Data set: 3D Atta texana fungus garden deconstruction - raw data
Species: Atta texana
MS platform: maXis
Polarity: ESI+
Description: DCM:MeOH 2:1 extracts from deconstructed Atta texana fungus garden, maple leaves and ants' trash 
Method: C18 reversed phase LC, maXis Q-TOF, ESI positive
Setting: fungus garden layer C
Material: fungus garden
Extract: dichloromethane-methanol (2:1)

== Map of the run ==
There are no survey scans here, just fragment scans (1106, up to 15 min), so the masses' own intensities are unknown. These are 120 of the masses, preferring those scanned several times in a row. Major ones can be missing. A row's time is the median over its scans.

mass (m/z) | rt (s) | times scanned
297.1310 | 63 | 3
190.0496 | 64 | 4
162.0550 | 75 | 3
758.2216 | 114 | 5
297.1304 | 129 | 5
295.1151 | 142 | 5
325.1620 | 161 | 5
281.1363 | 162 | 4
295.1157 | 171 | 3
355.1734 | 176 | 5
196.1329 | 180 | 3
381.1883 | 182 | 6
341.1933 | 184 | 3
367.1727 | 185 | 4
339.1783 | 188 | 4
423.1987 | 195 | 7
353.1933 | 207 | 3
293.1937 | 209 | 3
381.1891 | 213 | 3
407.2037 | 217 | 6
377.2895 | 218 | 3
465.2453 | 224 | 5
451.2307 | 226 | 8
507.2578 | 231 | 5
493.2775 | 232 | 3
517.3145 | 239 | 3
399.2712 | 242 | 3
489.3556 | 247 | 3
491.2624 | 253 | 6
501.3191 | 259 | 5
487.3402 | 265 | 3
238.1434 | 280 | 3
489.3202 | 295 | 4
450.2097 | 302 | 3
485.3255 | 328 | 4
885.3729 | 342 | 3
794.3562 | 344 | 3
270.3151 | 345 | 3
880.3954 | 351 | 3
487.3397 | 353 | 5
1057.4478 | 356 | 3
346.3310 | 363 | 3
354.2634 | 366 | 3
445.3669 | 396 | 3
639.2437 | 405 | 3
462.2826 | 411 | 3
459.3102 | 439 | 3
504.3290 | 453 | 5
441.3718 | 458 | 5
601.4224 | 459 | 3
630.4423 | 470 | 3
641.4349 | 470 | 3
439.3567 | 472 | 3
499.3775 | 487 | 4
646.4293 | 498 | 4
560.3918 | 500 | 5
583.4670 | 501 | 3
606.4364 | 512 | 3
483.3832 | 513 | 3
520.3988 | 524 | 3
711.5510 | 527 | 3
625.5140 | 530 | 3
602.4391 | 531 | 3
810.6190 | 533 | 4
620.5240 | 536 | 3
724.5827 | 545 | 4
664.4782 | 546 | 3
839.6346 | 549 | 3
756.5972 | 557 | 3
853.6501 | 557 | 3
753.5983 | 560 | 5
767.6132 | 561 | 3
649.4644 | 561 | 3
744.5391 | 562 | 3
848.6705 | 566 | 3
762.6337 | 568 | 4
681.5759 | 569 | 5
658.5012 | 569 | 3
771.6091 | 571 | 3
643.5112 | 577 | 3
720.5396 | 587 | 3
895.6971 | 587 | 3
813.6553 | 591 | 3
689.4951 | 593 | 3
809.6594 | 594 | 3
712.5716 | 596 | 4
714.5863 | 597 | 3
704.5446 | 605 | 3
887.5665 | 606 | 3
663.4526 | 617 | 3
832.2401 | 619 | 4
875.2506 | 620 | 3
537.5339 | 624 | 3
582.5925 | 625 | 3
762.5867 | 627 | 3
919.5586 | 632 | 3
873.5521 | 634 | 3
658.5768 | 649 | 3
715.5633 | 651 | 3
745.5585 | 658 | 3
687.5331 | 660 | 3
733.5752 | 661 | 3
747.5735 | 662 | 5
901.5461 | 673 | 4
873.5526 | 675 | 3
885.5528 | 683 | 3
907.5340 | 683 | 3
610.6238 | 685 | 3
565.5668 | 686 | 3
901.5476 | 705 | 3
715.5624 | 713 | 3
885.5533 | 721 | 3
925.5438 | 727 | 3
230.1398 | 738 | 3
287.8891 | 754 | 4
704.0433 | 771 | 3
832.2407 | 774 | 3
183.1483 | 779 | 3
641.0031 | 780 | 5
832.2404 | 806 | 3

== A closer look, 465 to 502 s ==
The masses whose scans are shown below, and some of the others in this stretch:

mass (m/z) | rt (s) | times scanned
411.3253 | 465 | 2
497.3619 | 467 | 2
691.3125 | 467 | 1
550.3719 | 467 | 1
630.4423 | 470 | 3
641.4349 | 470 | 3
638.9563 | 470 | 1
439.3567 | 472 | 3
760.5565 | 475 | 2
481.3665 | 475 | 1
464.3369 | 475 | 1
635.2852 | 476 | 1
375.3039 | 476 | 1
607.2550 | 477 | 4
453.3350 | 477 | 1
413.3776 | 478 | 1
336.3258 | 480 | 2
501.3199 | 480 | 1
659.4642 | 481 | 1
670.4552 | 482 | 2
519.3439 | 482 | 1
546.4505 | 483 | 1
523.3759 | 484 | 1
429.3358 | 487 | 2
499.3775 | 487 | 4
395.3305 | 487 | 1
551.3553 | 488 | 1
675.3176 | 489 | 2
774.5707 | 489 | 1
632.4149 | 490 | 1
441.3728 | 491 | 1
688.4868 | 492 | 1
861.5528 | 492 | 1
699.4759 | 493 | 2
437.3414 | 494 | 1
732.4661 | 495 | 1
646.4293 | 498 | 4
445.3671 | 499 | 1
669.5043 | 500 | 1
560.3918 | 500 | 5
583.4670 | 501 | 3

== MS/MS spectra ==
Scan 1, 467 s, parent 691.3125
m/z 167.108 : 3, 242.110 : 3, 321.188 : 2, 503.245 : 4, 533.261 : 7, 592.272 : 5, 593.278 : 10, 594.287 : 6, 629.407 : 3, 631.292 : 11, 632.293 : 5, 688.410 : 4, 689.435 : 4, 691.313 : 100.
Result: Losses from the precursor: C2H4O2 to 631.292.

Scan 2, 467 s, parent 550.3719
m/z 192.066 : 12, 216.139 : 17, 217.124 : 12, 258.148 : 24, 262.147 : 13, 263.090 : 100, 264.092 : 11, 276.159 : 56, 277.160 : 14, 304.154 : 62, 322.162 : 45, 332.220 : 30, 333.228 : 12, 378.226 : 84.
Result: Best ion formula, uncertain: C31H52NO7+. A better scan would help confirm this.
Fragment ions:
- 192.066 C10H10NO3+
- 258.148 C16H20NO2+
- 276.159 C16H22NO3+
- 304.154 C17H22NO4+
- 332.220 C20H30NO3+
- 333.228 C17H33O6+
- 378.226 C21H32NO5+

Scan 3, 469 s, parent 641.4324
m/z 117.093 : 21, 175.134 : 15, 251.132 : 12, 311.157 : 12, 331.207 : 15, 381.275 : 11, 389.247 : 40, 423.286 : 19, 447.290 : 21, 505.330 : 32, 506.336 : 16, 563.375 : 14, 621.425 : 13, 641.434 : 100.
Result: Losses from the precursor: HF to 621.425.

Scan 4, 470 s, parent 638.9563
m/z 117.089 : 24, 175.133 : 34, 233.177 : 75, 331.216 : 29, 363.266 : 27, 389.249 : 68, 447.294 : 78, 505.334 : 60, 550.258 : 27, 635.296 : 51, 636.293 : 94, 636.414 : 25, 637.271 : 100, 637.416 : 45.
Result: Unknown.

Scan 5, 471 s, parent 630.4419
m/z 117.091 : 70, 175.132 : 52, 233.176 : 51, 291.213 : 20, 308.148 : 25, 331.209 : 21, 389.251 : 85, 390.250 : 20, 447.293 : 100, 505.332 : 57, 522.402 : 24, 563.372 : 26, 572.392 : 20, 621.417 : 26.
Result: Low-mass fragments fit 117.091 C6H13O2+.

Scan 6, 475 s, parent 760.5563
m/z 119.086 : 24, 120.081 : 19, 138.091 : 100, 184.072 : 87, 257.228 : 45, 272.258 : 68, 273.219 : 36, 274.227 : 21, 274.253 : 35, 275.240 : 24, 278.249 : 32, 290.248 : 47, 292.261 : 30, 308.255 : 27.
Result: Low-mass fragments fit 120.081 C8H10N+.

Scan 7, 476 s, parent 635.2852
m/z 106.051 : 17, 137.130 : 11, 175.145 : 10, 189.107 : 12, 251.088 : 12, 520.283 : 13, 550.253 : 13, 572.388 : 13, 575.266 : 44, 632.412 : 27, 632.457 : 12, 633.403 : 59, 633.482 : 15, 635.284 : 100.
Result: Best ion formula, uncertain: C37H39N4O6+. A better scan would help confirm this.

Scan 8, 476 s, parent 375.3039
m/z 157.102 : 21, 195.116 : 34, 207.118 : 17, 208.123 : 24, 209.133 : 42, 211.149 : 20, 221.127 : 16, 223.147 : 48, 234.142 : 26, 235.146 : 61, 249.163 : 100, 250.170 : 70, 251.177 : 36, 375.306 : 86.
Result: Best ion formula, uncertain: C28H39+. A better scan would help confirm this.
Fragment ions:
- 157.102 C12H13+
- 195.116 C15H15+
- 208.123 C16H16+•
- 209.133 C16H17+
- 211.149 C16H19+
- 249.163 C19H21+
- 250.170 C19H22+•
- 375.306 C28H39+ (precursor)

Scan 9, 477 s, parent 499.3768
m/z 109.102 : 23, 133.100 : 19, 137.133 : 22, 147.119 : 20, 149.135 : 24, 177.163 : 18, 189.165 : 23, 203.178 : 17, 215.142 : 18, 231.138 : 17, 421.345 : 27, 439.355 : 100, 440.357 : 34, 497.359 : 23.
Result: Ion formula C32H51O4+; adduct and structure open. A better scan would help confirm this.

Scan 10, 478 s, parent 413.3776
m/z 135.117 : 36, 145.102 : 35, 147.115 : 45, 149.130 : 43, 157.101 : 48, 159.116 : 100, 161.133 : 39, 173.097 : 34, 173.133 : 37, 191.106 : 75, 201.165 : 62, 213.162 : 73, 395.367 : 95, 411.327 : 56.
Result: Ion formula C29H49O+; adduct and structure open.

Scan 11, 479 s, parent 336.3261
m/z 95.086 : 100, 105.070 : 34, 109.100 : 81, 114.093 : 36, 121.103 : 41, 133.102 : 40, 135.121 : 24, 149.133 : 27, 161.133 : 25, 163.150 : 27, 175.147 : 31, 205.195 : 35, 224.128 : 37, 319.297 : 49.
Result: Ion formula C22H42NO+; adduct and structure open. A better scan would help confirm this.

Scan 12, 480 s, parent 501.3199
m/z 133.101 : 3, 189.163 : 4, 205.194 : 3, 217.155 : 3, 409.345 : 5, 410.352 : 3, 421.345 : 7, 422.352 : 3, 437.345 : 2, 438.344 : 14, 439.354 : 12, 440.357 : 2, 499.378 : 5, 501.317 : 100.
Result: Low-mass fragments fit 133.101 C10H13+.

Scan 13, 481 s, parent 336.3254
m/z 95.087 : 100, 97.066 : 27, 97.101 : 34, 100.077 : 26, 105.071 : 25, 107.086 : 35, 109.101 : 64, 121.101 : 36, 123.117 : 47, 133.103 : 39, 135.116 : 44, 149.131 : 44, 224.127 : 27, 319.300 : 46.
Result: Ion formula C22H42NO+; adduct and structure open.
Fragment ions:
- 97.101 C7H13+
- 105.071 C8H9+
- 107.086 C8H11+
- 109.101 C8H13+
- 121.101 C9H13+
- 123.117 C9H15+
- 135.116 C10H15+
- 319.300 C22H39O+ loss of NH3

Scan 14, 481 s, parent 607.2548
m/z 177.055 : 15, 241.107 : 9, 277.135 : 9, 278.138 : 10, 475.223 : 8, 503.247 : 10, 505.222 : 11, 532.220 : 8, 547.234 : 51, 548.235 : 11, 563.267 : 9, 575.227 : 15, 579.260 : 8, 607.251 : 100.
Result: Best ion formula, uncertain: C35H35N4O6+.
Fragment ions:
- 177.055 C10H9O3+
- 278.138 C15H20NO4+
- 475.223 C28H31N2O5+
- 503.247 C34H33NO3+•
- 505.222 C31H29N4O3+
- 532.220 C33H30N3O4+ loss of C2H5NO2
- 547.234 C33H31N4O4+ loss of C2H4O2
- 563.267 C34H35N4O4+ loss of CO2
- 575.227 C34H31N4O5+ loss of CH4O
- 579.260 C34H35N4O5+ loss of CO
- 607.251 C35H35N4O6+ (precursor)

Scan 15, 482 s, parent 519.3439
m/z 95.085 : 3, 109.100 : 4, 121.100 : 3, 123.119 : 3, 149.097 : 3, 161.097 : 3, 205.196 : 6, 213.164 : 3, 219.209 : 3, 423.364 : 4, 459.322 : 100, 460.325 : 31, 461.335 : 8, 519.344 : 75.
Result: Best ion formula, uncertain: C32H48NaO4+. This ion alone may not settle the call.
Fragment ions:
- 459.322 C30H44NaO2+ loss of C2H4O2
- 519.344 C32H48NaO4+ (precursor)

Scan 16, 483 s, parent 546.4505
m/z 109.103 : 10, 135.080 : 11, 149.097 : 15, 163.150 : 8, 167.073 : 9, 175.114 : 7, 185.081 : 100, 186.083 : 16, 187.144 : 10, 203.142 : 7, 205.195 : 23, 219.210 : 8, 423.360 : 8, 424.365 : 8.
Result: Best ion formula, uncertain: C34H60NO4+. A better scan would help confirm this.
Fragment ions:
- 135.080 C9H11O+
- 185.081 C9H13O4+
- 203.142 C14H19O+
- 205.195 C15H25+
- 219.210 C16H27+

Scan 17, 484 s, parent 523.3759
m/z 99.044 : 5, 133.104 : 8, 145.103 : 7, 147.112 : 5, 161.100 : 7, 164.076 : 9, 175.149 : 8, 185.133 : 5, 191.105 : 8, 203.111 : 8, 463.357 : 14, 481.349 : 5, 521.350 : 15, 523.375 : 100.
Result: Best ion formula, uncertain: C32H52NaO4+. A better scan would help confirm this.

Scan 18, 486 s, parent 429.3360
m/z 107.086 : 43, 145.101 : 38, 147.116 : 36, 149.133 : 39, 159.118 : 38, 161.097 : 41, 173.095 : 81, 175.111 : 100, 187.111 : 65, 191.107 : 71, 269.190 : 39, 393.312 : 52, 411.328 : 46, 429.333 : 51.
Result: Likely formula C28H44O3 ([M+H]+, ion C28H45O3+).
Possible structures for C28H44O3 [M+H]+ (probability):
- Ergosterol peroxide, CC(C)C(C)C=CC(C)C1CCC2C1(C)CCC1C23C=CC2(CC(O)CCC12C)OO3 (31%)
- CC(C)CC=CC(C)C1CCC2C1(C)CCC1C23C=CC2(CC(C)(O)CCC12C)OO3 (9%)
- CC(C)C(C)C=CC(C)C1CCC2(C)C1CCC1C3(C)CCC(O)CC34C=CC12OO4 (4%)
- none of these (56%)
Fragment ions:
- 107.086 C8H11+
- 145.101 C11H13+
- 147.116 C11H15+
- 149.133 C11H17+
- 161.097 C11H13O+
- 175.111 C12H15O+
- 187.111 C13H15O+
- 191.107 C12H15O2+
- 269.190 C19H25O+
- 429.333 C28H45O3+ (precursor)

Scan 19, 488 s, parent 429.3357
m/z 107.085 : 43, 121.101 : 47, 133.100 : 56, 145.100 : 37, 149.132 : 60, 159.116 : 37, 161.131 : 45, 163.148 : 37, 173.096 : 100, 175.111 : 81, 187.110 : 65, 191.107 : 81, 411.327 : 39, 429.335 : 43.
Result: Likely formula C28H44O3 ([M+H]+, ion C28H45O3+).
Possible structures for C28H44O3 [M+H]+ (probability):
- Ergosterol peroxide, CC(C)C(C)C=CC(C)C1CCC2C1(C)CCC1C23C=CC2(CC(O)CCC12C)OO3 (31%)
- CC(C)CC=CC(C)C1CCC2C1(C)CCC1C23C=CC2(CC(C)(O)CCC12C)OO3 (9%)
- CC(C)C(C)C=CC(C)C1CCC2(C)C1CCC1C3(C)CCC(O)CC34C=CC12OO4 (4%)
- none of these (56%)
Fragment ions:
- 107.085 C8H11+
- 121.101 C9H13+
- 133.100 C10H13+
- 145.100 C11H13+
- 149.132 C11H17+
- 159.116 C12H15+
- 161.131 C12H17+
- 163.148 C12H19+
- 173.096 C12H13O+
- 175.111 C12H15O+
- 191.107 C12H15O2+
- 411.327 C28H43O2+ loss of H2O
- 429.335 C28H45O3+ (precursor)

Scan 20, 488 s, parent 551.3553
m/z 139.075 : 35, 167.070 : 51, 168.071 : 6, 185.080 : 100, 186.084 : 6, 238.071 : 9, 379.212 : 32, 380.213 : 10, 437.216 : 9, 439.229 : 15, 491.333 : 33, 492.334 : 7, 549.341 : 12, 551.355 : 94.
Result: Likely formula C29H52O8 ([M+Na]+, ion C29H52NaO8+).
Fragment ions:
- 139.075 C8H11O2+
- 167.070 C9H11O3+
- 185.080 C9H13O4+
- 437.216 C21H34NaO8+
- 439.229 C21H36NaO8+
- 491.333 C27H48NaO6+ loss of C2H4O2
- 551.355 C29H52NaO8+ (precursor)

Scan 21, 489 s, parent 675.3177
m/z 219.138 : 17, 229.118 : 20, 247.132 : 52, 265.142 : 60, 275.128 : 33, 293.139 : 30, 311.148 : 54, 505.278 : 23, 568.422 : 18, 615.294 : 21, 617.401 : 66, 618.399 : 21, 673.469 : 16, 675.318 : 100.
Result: Best ion formula, uncertain: C40H43N4O6+. A better scan would help confirm this.
Fragment ions:
- 219.138 C14H19O2+
- 229.118 C10H17N2O4+
- 247.132 C15H19O3+
- 311.148 C16H23O6+
- 505.278 C29H37N4O4+
- 615.294 C38H39N4O4+ loss of C2H4O2
- 675.318 C40H43N4O6+ (precursor)

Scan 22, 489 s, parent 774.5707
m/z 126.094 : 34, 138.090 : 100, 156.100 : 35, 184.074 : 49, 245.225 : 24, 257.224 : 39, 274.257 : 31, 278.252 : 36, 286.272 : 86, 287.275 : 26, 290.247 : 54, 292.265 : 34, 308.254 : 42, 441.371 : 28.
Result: No confident match or formula.

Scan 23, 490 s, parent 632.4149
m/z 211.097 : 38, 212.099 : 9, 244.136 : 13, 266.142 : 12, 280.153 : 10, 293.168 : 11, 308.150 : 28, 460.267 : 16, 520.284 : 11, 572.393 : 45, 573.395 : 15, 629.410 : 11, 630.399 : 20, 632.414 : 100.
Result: Best ion formula, uncertain: C36H58NO8+.
Fragment ions:
- 211.097 C11H15O4+
- 280.153 C15H22NO4+
- 308.150 C16H22NO5+
- 460.267 C26H38NO6+
- 572.393 C34H54NO6+ loss of C2H4O2
- 632.414 C36H58NO8+ (precursor)

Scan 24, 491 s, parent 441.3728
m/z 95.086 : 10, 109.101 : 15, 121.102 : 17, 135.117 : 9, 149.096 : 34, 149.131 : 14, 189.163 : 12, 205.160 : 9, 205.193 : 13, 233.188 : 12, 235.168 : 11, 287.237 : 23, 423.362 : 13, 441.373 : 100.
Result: [M+H]+ of C30H48O2; a weak lead is 11-oxo-alpha-amyrin, CC1CCC2(C)CCC3(C)C(=CC(=O)C4C5(C)CCC(O)C(C)(C)C5CCC43C)C2C1C or something close to it.
Possible structures for C30H48O2 [M+H]+ (probability):
- 11-oxo-alpha-amyrin, CC1CCC2(C)CCC3(C)C(=CC(=O)C4C5(C)CCC(O)C(C)(C)C5CCC43C)C2C1C (9%)
- 11-oxo-beta-amyrin, CC1(C)CCC2(C)CCC3(C)C(=CC(=O)C4C5(C)CCC(O)C(C)(C)C5CCC43C)C2C1 (7%)
- none of these (84%)
Fragment ions:
- 95.086 C7H11+
- 109.101 C8H13+
- 121.102 C9H13+
- 135.117 C10H15+
- 149.096 C10H13O+
- 189.163 C14H21+
- 287.237 C20H31O+
- 423.362 C30H47O+ loss of H2O
- 441.373 C30H49O2+ (precursor)

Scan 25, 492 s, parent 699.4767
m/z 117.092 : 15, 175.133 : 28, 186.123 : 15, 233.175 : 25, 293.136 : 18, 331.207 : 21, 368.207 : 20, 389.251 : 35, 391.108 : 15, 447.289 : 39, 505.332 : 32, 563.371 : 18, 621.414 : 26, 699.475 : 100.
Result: No annotation.

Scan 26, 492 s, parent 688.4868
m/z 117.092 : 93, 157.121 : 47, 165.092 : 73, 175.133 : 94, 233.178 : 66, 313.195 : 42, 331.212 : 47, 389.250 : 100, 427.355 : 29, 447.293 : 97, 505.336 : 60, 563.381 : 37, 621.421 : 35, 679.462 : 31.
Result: Not annotated.

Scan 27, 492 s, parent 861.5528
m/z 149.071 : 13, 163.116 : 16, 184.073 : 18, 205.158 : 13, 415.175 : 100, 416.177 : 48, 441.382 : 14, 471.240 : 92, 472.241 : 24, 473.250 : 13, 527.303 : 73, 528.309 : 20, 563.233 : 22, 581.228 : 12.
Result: Unassigned.

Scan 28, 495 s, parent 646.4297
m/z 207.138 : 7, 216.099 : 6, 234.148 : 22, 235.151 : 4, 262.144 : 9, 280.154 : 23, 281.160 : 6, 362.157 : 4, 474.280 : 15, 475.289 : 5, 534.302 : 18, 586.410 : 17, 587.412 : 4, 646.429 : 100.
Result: Best ion formula, uncertain: C35H61NNaO8+. A better scan would help confirm this.
Fragment ions:
- 207.138 C13H19O2+
- 216.099 C11H15NNaO2+
- 234.148 C14H20NO2+
- 262.144 C15H20NO3+
- 280.154 C15H22NO4+
- 362.157 C17H25NNaO6+
- 474.280 C25H41NNaO6+
- 475.289 C25H42NNaO6+•
- 534.302 C27H45NNaO8+
- 646.429 C35H61NNaO8+ (precursor)

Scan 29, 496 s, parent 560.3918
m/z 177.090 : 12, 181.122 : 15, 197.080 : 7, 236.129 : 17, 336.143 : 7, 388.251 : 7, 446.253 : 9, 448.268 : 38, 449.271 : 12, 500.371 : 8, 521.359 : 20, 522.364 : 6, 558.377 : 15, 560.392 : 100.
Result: Likely formula C31H55NO6 ([M+Na]+, ion C31H55NNaO6+). A better scan would help confirm this.
Fragment ions:
- 181.122 C11H17O2+
- 197.080 C10H13O4+
- 236.129 C13H18NO3+
- 336.143 C15H23NNaO6+
- 446.253 C23H37NNaO6+
- 448.268 C23H39NNaO6+
- 500.371 C29H51NNaO4+ loss of C2H4O2
- 560.392 C31H55NNaO6+ (precursor)

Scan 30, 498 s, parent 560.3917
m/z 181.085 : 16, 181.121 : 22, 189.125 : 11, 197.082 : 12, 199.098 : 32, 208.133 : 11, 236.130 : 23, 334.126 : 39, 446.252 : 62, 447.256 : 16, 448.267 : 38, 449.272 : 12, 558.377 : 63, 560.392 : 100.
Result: Likely formula C31H55NO6 ([M+Na]+, ion C31H55NNaO6+). A better scan would help confirm this.
Fragment ions:
- 189.125 C11H18NaO+
- 199.098 C13H13NO+•
- 208.133 C12H18NO2+
- 334.126 C15H21NNaO6+
- 446.252 C23H37NNaO6+
- 448.267 C23H39NNaO6+
- 560.392 C31H55NNaO6+ (precursor)

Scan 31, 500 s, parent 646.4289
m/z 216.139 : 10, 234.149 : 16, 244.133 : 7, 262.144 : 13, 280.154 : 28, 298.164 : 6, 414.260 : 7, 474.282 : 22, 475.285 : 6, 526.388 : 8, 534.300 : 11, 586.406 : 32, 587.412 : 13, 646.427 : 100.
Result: Best ion formula, uncertain: C35H61NNaO8+.
Fragment ions:
- 216.139 C14H18NO+
- 234.149 C14H20NO2+
- 244.133 C15H18NO2+
- 262.144 C15H20NO3+
- 280.154 C15H22NO4+
- 298.164 C15H24NO5+
- 414.260 C23H37NNaO4+
- 474.282 C25H41NNaO6+
- 586.406 C33H57NNaO6+ loss of C2H4O2
- 646.427 C35H61NNaO8+ (precursor)

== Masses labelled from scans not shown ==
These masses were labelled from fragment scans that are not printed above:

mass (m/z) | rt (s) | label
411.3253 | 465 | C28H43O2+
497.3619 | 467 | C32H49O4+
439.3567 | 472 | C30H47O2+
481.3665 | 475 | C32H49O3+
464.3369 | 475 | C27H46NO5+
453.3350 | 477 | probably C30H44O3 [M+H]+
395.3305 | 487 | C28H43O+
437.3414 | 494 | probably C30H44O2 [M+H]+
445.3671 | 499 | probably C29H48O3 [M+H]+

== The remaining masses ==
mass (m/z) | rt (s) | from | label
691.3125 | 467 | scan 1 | no label
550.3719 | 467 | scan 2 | tentatively C31H52NO7+
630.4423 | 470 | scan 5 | no label
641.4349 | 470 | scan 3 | no label
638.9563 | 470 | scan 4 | no label
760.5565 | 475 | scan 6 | no label
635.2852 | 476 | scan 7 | tentatively C37H39N4O6+
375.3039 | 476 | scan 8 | tentatively C28H39+
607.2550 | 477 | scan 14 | tentatively C35H35N4O6+
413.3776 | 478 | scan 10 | probably C29H49O+
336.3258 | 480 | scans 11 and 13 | probably C22H42NO+
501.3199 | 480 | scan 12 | no label
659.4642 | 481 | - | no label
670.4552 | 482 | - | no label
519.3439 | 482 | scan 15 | tentatively C32H48NaO4+
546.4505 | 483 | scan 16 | tentatively C34H60NO4+
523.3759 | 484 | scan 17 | tentatively C32H52NaO4+
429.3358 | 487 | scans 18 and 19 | probably C28H44O3 [M+H]+
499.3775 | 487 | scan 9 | probably C32H51O4+
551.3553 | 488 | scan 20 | probably C29H52O8 [M+Na]+
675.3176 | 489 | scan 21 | tentatively C40H43N4O6+
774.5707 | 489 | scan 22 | no label
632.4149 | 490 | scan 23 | tentatively C36H58NO8+
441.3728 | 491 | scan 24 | tentatively 11-oxo-alpha-amyrin or an isomer, C30H48O2 [M+H]+
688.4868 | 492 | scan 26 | no label
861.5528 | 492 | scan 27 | no label
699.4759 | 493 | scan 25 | no label
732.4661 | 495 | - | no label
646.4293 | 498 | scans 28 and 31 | tentatively C35H61NNaO8+
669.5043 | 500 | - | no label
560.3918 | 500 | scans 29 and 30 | probably C31H55NO6 [M+Na]+
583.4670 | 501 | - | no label